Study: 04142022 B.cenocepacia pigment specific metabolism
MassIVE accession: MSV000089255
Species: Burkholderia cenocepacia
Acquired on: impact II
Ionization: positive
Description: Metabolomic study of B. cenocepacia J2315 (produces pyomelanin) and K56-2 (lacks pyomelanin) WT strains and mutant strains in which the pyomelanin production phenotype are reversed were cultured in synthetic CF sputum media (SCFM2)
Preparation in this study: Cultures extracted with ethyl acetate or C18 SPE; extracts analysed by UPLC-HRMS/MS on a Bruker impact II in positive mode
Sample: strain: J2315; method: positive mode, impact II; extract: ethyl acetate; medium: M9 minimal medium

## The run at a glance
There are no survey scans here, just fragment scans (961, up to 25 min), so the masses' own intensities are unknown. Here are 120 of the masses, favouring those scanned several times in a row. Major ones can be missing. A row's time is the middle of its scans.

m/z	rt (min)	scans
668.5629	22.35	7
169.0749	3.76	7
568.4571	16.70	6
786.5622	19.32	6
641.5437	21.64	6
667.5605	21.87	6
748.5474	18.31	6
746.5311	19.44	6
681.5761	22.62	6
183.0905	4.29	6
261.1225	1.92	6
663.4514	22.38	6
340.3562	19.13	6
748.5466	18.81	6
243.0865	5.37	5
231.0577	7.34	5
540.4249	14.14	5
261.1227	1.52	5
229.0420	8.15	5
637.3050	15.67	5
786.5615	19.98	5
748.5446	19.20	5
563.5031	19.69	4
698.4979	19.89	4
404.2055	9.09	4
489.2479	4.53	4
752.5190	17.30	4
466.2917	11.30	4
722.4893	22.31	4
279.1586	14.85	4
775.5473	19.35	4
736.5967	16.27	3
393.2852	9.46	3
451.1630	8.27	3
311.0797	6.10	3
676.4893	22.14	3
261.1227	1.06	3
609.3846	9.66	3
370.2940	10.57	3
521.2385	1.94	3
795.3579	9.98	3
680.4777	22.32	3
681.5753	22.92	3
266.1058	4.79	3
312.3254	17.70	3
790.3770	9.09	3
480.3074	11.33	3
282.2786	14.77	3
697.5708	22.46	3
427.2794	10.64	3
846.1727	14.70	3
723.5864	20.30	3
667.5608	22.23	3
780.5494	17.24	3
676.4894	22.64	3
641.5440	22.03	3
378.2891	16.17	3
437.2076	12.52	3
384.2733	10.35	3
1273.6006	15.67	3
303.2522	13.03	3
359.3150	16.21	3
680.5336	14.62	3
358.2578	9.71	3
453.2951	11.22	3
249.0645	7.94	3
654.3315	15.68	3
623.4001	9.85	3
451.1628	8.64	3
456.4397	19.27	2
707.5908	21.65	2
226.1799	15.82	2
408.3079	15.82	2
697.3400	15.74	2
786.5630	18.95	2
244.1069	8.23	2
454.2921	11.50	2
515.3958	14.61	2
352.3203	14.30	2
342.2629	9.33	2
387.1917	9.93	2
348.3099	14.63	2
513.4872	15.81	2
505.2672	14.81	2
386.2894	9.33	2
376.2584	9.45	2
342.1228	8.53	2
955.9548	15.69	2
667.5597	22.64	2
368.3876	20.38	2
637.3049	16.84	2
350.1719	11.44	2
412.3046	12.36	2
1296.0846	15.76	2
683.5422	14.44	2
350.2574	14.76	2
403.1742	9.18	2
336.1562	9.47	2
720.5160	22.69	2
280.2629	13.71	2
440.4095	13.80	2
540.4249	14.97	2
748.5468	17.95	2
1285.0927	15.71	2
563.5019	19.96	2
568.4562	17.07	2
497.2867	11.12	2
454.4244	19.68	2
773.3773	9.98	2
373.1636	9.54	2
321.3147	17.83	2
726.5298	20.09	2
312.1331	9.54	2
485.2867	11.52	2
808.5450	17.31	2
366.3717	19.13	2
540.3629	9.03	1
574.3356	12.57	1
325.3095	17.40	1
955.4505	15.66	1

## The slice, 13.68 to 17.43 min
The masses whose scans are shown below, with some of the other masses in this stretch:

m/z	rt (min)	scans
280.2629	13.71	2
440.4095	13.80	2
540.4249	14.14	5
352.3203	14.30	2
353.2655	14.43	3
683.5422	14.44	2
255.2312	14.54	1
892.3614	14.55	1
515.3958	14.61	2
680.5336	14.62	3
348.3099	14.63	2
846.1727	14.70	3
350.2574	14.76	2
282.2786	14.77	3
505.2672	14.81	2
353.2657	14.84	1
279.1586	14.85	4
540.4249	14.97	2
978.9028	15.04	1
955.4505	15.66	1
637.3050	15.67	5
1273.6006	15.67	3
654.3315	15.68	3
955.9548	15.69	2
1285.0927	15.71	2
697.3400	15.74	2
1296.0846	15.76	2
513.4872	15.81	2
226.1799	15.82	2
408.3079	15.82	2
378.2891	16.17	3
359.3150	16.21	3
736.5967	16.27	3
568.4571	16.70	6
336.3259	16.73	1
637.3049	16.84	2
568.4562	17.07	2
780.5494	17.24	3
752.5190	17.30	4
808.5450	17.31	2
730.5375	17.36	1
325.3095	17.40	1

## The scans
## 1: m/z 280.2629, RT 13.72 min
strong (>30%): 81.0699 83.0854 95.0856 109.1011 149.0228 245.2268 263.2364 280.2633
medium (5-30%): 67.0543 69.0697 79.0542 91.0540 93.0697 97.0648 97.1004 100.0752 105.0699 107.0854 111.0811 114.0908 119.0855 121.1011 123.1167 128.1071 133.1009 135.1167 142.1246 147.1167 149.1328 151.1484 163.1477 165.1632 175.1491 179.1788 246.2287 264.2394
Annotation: Ion formula C18H34NO+; adduct and structure open.
Peaks: 67.0543 = C5H7+; 69.0697 = C5H9+; 79.0542 = C6H7+; 81.0699 = C6H9+; 83.0854 = C6H11+; 91.0540 = C7H7+; 93.0697 = C7H9+; 95.0856 = C7H11+; 97.0648 = C6H9O+; 97.1004 = C7H13+; 100.0752 = C5H10NO+; 105.0699 = C8H9+; 107.0854 = C8H11+; 109.1011 = C8H13+; 111.0811 = C7H11O+; 114.0908 = C6H12NO+; 119.0855 = C9H11+; 121.1011 = C9H13+; 123.1167 = C9H15+; 128.1071 = C7H14NO+; 133.1009 = C10H13+; 135.1167 = C10H15+; 147.1167 = C11H15+; 149.1328 = C11H17+; 151.1484 = C11H19+; 163.1477 = C12H19+; 165.1632 = C12H21+; 179.1788 = C13H23+; 245.2268 = C18H29+ (H2O + NH3 lost); 263.2364 = C18H31O+ (NH3 lost); 280.2633 = precursor

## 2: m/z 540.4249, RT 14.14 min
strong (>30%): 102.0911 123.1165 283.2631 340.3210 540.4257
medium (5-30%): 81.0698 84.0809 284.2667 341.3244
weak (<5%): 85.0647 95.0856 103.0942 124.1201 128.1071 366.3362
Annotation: C31H58NO6+; most likely C31H57NO6 as [M+H]+. No structure assigned. Class: Fatty Acyls.
Peaks: 81.0698 = C6H9+; 84.0809 = C5H10N+; 95.0856 = C7H11+; 102.0911 = C5H12NO+; 123.1165 = C9H15+; 128.1071 = C7H14NO+; 283.2631 = C18H35O2+; 340.3210 = C21H42NO2+; 366.3362 = C23H44NO2+; 540.4257 = precursor
Chance of each structure for C31H57NO6 [M+H]+: CCCCCCCCCCCCCCCC(=O)OCCN1C(C)(C)CC(OC(=O)CCC(=O)O)CC1(C)C (in silico): 0.23; not listed: 0.77

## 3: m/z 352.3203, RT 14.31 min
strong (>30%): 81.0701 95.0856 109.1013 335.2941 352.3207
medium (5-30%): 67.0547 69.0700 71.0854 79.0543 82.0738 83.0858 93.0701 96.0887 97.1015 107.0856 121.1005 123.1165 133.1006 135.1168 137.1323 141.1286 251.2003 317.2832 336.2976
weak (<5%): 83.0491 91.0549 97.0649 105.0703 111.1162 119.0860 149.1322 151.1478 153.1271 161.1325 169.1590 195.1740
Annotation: Tentatively the lipid FA 22:3 (C22H38O2, [M+NH4]+).
Peaks: 67.0547 = C5H7+; 69.0700 = C5H9+; 71.0854 = C5H11+; 79.0543 = C6H7+; 81.0701 = C6H9+; 83.0858 = C6H11+; 91.0549 = C7H7+; 93.0701 = C7H9+; 95.0856 = C7H11+; 97.1015 = C7H13+; 107.0856 = C8H11+; 109.1013 = C8H13+; 119.0860 = C9H11+; 121.1005 = C9H13+; 123.1165 = C9H15+; 133.1006 = C10H13+; 135.1168 = C10H15+; 137.1323 = C10H17+; 151.1478 = C11H19+; 169.1590 = C11H21O+; 251.2003 = C16H27O2+; 317.2832 = C22H37O+ (H2O + NH3 lost); 335.2941 = C22H39O2+ (NH3 lost); 352.3207 = precursor

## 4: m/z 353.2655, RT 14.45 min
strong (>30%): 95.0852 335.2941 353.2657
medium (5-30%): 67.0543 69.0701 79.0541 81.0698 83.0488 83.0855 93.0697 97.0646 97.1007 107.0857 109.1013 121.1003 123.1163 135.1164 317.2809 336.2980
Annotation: Best ion formula, uncertain: C19H38NaO4+. This ion alone may not settle the call.
Peaks: 67.0543 = C5H7+; 69.0701 = C5H9+; 79.0541 = C6H7+; 81.0698 = C6H9+; 83.0488 = C5H7O+; 83.0855 = C6H11+; 93.0697 = C7H9+; 95.0852 = C7H11+; 97.0646 = C6H9O+; 97.1007 = C7H13+; 107.0857 = C8H11+; 109.1013 = C8H13+; 121.1003 = C9H13+; 123.1163 = C9H15+; 135.1164 = C10H15+; 353.2657 = precursor

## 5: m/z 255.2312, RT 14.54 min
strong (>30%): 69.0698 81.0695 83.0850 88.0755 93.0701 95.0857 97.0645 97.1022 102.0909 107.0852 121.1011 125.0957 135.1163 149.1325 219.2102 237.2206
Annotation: C16H31O2+; most likely C16H30O2 as [M+H]+. No structure assigned.
Peaks: 69.0698 = C5H9+; 81.0695 = C6H9+; 83.0850 = C6H11+; 93.0701 = C7H9+; 95.0857 = C7H11+; 97.0645 = C6H9O+; 97.1022 = C7H13+; 107.0852 = C8H11+; 121.1011 = C9H13+; 125.0957 = C8H13O+; 135.1163 = C10H15+; 219.2102 = C16H27+ (2 H2O lost); 237.2206 = C16H29O+ (H2O lost)
Chance of each structure for C16H30O2 [M+H]+: 5-hexadecanolide, CCCCCCCCCCCC1CCCC(=O)O1: 0.08; 5-Dodecyldihydro-2(3H)-furanone, CCCCCCCCCCCCC1CCC(=O)O1: 0.04; 6-isopentyl-9-methyl-5-decenoic acid, CC(C)CCC(=CCCCC(=O)O)CCC(C)C: 0.03; not listed: 0.85

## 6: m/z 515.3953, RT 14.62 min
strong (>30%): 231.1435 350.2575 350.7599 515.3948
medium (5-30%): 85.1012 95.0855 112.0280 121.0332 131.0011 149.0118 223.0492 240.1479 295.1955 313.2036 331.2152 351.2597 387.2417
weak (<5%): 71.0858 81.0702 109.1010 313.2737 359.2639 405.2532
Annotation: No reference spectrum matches. No formula scored well. Small ions: 95.0855 C7H11+, 85.1012 C6H13+.

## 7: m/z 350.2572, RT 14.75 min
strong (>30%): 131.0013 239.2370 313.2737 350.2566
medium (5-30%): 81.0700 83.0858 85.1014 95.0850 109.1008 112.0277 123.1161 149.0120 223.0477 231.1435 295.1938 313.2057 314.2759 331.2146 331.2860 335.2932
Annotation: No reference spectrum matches. No formula scored well. Small ions: 109.1008 C8H13+, 85.1014 C6H13+, 83.0858 C6H11+, 81.0700 C6H9+.

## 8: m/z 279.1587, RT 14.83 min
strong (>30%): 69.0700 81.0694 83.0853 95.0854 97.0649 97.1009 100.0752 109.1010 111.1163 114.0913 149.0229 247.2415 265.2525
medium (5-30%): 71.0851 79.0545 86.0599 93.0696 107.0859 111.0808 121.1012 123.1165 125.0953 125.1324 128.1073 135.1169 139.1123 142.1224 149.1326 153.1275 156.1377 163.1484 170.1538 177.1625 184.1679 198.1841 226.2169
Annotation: C16H23O4+; most likely C16H22O4 as [M+H]+. No structure assigned.
Peaks: 69.0700 = C5H9+; 71.0851 = C5H11+; 79.0545 = C6H7+; 81.0694 = C6H9+; 83.0853 = C6H11+; 93.0696 = C7H9+; 95.0854 = C7H11+; 97.0649 = C6H9O+; 97.1009 = C7H13+; 107.0859 = C8H11+; 109.1010 = C8H13+; 111.0808 = C7H11O+; 111.1163 = C8H15+; 121.1012 = C9H13+; 123.1165 = C9H15+; 125.0953 = C8H13O+; 125.1324 = C9H17+; 135.1169 = C10H15+; 139.1123 = C9H15O+; 149.0229 = C8H5O3+; 149.1326 = C11H17+; 153.1275 = C10H17O+; 163.1484 = C12H19+; 177.1625 = C13H21+
Chance of each structure for C16H22O4 [M+H]+: Dibutyl phthalate, CCCCOC(=O)c1ccccc1C(=O)OCCCC: 0.08; Diisobutyl phthalate, CC(C)COC(=O)c1ccccc1C(=O)OCC(C)C: 0.06; not listed: 0.86

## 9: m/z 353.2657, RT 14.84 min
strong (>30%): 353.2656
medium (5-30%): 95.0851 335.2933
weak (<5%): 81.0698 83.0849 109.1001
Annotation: Best ion formula, uncertain: C19H38NaO4+. This ion alone may not settle the call.
Peaks: 81.0698 = C6H9+; 83.0849 = C6H11+; 95.0851 = C7H11+; 109.1001 = C8H13+; 353.2656 = precursor

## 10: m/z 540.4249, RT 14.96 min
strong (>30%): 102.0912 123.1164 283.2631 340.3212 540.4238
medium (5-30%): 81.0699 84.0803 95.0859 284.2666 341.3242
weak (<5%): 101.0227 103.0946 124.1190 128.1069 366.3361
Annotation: C31H58NO6+; most likely C31H57NO6 as [M+H]+. No structure assigned. Class: Fatty Acyls.
Peaks: 81.0699 = C6H9+; 84.0803 = C5H10N+; 95.0859 = C7H11+; 102.0912 = C5H12NO+; 123.1164 = C9H15+; 128.1069 = C7H14NO+; 283.2631 = C18H35O2+; 340.3212 = C21H42NO2+; 366.3361 = C23H44NO2+; 540.4238 = precursor
Chance of each structure for C31H57NO6 [M+H]+: CCCCCCCCCCCCCCCC(=O)OCCN1C(C)(C)CC(OC(=O)CCC(=O)O)CC1(C)C (in silico): 0.23; not listed: 0.77

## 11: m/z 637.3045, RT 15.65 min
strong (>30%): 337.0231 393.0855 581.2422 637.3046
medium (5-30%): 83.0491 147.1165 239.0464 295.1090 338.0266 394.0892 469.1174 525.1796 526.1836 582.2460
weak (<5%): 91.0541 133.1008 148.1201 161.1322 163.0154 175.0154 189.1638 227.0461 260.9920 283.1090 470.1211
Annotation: Best ion formula, uncertain: C33H51O8P2+.
Peaks: 83.0491 = C5H7O+; 147.1165 = C11H15+; 163.0154 = C5H8O4P+; 239.0464 = C11H12O4P+; 393.0855 = C15H23O8P2+; 469.1174 = C21H27O8P2+; 525.1796 = C25H35O8P2+; 581.2422 = C29H43O8P2+ (C4H8 lost); 637.3046 = precursor

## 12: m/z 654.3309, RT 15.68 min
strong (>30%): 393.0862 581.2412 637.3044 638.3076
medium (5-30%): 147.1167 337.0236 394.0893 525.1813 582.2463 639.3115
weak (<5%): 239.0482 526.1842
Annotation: Tentatively CC(C)(C)c1ccc(OP2(=O)OCC3(CO2)COP(=O)(Oc2ccc(C(C)(C)C)cc2C(C)(C)C)OC3)c(C(C)(C)C)c1 (C33H50O8P2, [M+NH4]+). This scan alone may not settle the call.
Peaks: 147.1167 = C11H15+; 393.0862 = C15H23O8P2+; 525.1813 = C25H35O8P2+; 581.2412 = C29H43O8P2+ (C4H11N lost); 637.3044 = C33H51O8P2+ (NH3 lost)
Chance of each structure for C33H50O8P2 [M+NH4]+: CC(C)(C)c1ccc(OP2(=O)OCC3(CO2)COP(=O)(Oc2ccc(C(C)(C)C)cc2C(C)(C)C)OC3)c(C(C)(C)C)c1: 0.56; not listed: 0.44

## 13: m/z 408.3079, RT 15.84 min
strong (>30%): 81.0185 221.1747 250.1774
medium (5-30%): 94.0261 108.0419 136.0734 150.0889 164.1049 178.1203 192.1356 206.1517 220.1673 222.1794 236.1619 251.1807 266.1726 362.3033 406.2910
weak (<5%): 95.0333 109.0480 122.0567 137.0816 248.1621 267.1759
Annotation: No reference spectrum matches. No formula scored well.

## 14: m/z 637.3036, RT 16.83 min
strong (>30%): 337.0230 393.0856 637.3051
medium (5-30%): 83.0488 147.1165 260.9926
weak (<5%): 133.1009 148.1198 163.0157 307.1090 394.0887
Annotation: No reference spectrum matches. No formula scored well. Small ions: 147.1165 C11H15+, 133.1009 C10H13+.

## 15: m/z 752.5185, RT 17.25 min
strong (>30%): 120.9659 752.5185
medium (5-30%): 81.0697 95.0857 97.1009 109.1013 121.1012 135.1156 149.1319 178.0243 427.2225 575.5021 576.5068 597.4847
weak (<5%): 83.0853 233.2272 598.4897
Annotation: Ion formula C40H76NNaO8P+; adduct and structure open. Class: Glycerophospholipids.
Peaks: 81.0697 = C6H9+; 83.0853 = C6H11+; 95.0857 = C7H11+; 97.1009 = C7H13+; 109.1013 = C8H13+; 121.1012 = C9H13+; 135.1156 = C10H15+; 149.1319 = C11H17+; 178.0243 = C3H10NNaO4P+; 233.2272 = C17H29+; 752.5185 = precursor

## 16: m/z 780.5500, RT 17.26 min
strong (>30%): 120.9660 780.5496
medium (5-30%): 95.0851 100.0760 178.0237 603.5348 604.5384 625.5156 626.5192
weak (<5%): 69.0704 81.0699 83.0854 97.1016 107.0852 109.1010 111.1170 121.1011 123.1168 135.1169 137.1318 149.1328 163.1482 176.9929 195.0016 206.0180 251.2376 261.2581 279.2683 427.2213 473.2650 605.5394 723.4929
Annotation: Ion formula C42H80NNaO8P+; adduct and structure open. Class: Glycerophospholipids.
Peaks: 69.0704 = C5H9+; 81.0699 = C6H9+; 83.0854 = C6H11+; 95.0851 = C7H11+; 97.1016 = C7H13+; 100.0760 = C5H10NO+; 109.1010 = C8H13+; 121.1011 = C9H13+; 123.1168 = C9H15+; 135.1169 = C10H15+; 149.1328 = C11H17+; 178.0237 = C3H10NNaO4P+; 206.0180 = C4H10NNaO5P+; 251.2376 = C17H31O+; 261.2581 = C19H33+; 279.2683 = C19H35O+; 723.4929 = C39H73NaO8P+ (C3H7N lost); 780.5496 = precursor

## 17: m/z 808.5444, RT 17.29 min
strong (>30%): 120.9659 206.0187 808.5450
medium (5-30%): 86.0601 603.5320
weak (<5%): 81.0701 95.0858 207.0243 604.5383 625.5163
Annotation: C43H80NNaO9P+; most likely C43H80NO9P as [M+Na]+. No structure assigned.
Peaks: 86.0601 = C4H8NO+; 206.0187 = C4H10NNaO5P+; 808.5450 = precursor

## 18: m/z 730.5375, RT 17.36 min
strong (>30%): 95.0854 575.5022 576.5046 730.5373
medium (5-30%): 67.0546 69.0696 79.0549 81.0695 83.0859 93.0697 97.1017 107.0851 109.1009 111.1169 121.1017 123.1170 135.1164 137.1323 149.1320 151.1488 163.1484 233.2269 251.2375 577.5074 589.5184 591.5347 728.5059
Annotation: Best ion formula, uncertain: C40H77NO8P+. Class: Glycerophospholipids.
Peaks: 67.0546 = C5H7+; 69.0696 = C5H9+; 79.0549 = C6H7+; 81.0695 = C6H9+; 83.0859 = C6H11+; 93.0697 = C7H9+; 95.0854 = C7H11+; 97.1017 = C7H13+; 107.0851 = C8H11+; 109.1009 = C8H13+; 111.1169 = C8H15+; 121.1017 = C9H13+; 123.1170 = C9H15+; 135.1164 = C10H15+; 137.1323 = C10H17+; 149.1320 = C11H17+; 151.1488 = C11H19+; 163.1484 = C12H19+; 233.2269 = C17H29+; 251.2375 = C17H31O+; 575.5022 = C37H67O4+; 589.5184 = C38H69O4+; 591.5347 = C38H71O4+; 730.5373 = precursor

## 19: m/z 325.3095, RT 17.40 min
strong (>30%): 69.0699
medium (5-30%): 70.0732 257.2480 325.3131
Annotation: C21H41O2+; most likely C21H40O2 as [M+H]+. No structure assigned. Class: Fatty Acyls.
Peaks: 69.0699 = C5H9+; 257.2480 = C16H33O2+ (C5H8 lost); 325.3131 = precursor
Chance of each structure for C21H40O2 [M+H]+: 3-Methyl-3-butenyl hexadecanoate, C=C(C)CCOC(=O)CCCCCCCCCCCCCCC: 0.23; 2-methylbut-1-enyl hexadecanoate, CCCCCCCCCCCCCCCC(=O)OC=C(C)CC: 0.04; not listed: 0.73

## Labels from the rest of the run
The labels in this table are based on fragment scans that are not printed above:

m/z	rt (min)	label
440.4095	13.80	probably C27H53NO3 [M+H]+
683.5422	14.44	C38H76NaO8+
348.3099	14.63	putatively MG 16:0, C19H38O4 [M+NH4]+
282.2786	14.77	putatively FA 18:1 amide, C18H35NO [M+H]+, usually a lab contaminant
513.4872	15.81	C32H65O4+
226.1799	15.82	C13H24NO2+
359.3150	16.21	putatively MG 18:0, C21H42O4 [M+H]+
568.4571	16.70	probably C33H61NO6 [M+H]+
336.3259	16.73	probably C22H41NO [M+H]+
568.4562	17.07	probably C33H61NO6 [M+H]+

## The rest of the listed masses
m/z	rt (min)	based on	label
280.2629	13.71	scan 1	C18H34NO+
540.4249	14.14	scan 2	probably C31H57NO6 [M+H]+
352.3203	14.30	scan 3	tentatively FA 22:3, C22H38O2 [M+NH4]+
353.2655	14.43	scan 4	tentatively C19H38NaO4+
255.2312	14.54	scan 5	probably C16H30O2 [M+H]+
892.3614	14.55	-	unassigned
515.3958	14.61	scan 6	unassigned
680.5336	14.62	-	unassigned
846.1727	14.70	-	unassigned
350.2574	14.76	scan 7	unassigned
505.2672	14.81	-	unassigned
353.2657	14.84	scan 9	tentatively C19H38NaO4+
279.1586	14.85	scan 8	probably C16H22O4 [M+H]+
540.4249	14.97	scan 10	probably C31H57NO6 [M+H]+
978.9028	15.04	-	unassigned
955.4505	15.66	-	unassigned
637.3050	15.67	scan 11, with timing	probably [M+H]+ of the molecule that gives 654.3315 (C33H50O8P2), usually a lab contaminant
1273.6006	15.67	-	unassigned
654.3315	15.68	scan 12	tentatively CC(C)(C)c1ccc(OP2(=O)OCC3(CO2)COP(=O)(Oc2ccc(C(C)(C)C)cc2C(C)(C)C)OC3)c(C(C)(C)C)c1, C33H50O8P2 [M+NH4]+, usually a lab contaminant
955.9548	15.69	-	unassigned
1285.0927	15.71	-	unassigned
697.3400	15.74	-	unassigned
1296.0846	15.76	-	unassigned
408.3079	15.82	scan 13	unassigned
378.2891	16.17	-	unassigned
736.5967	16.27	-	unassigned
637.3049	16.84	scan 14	unassigned
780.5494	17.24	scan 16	C42H80NNaO8P+
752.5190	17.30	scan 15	C40H76NNaO8P+
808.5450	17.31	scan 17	probably C43H80NO9P [M+Na]+
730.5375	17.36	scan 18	tentatively C40H77NO8P+
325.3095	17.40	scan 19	probably C21H40O2 [M+H]+

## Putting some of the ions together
- At 15.68 min, 2 masses probably come from one molecule, tentatively CC(C)(C)c1ccc(OP2(=O)OCC3(CO2)COP(=O)(Oc2ccc(C(C)(C)C)cc2C(C)(C)C)OC3)c(C(C)(C)C)c1 (C33H50O8P2), usually a lab contaminant: 654.3315 [M+NH4]+ and 637.3050 [M+H]+.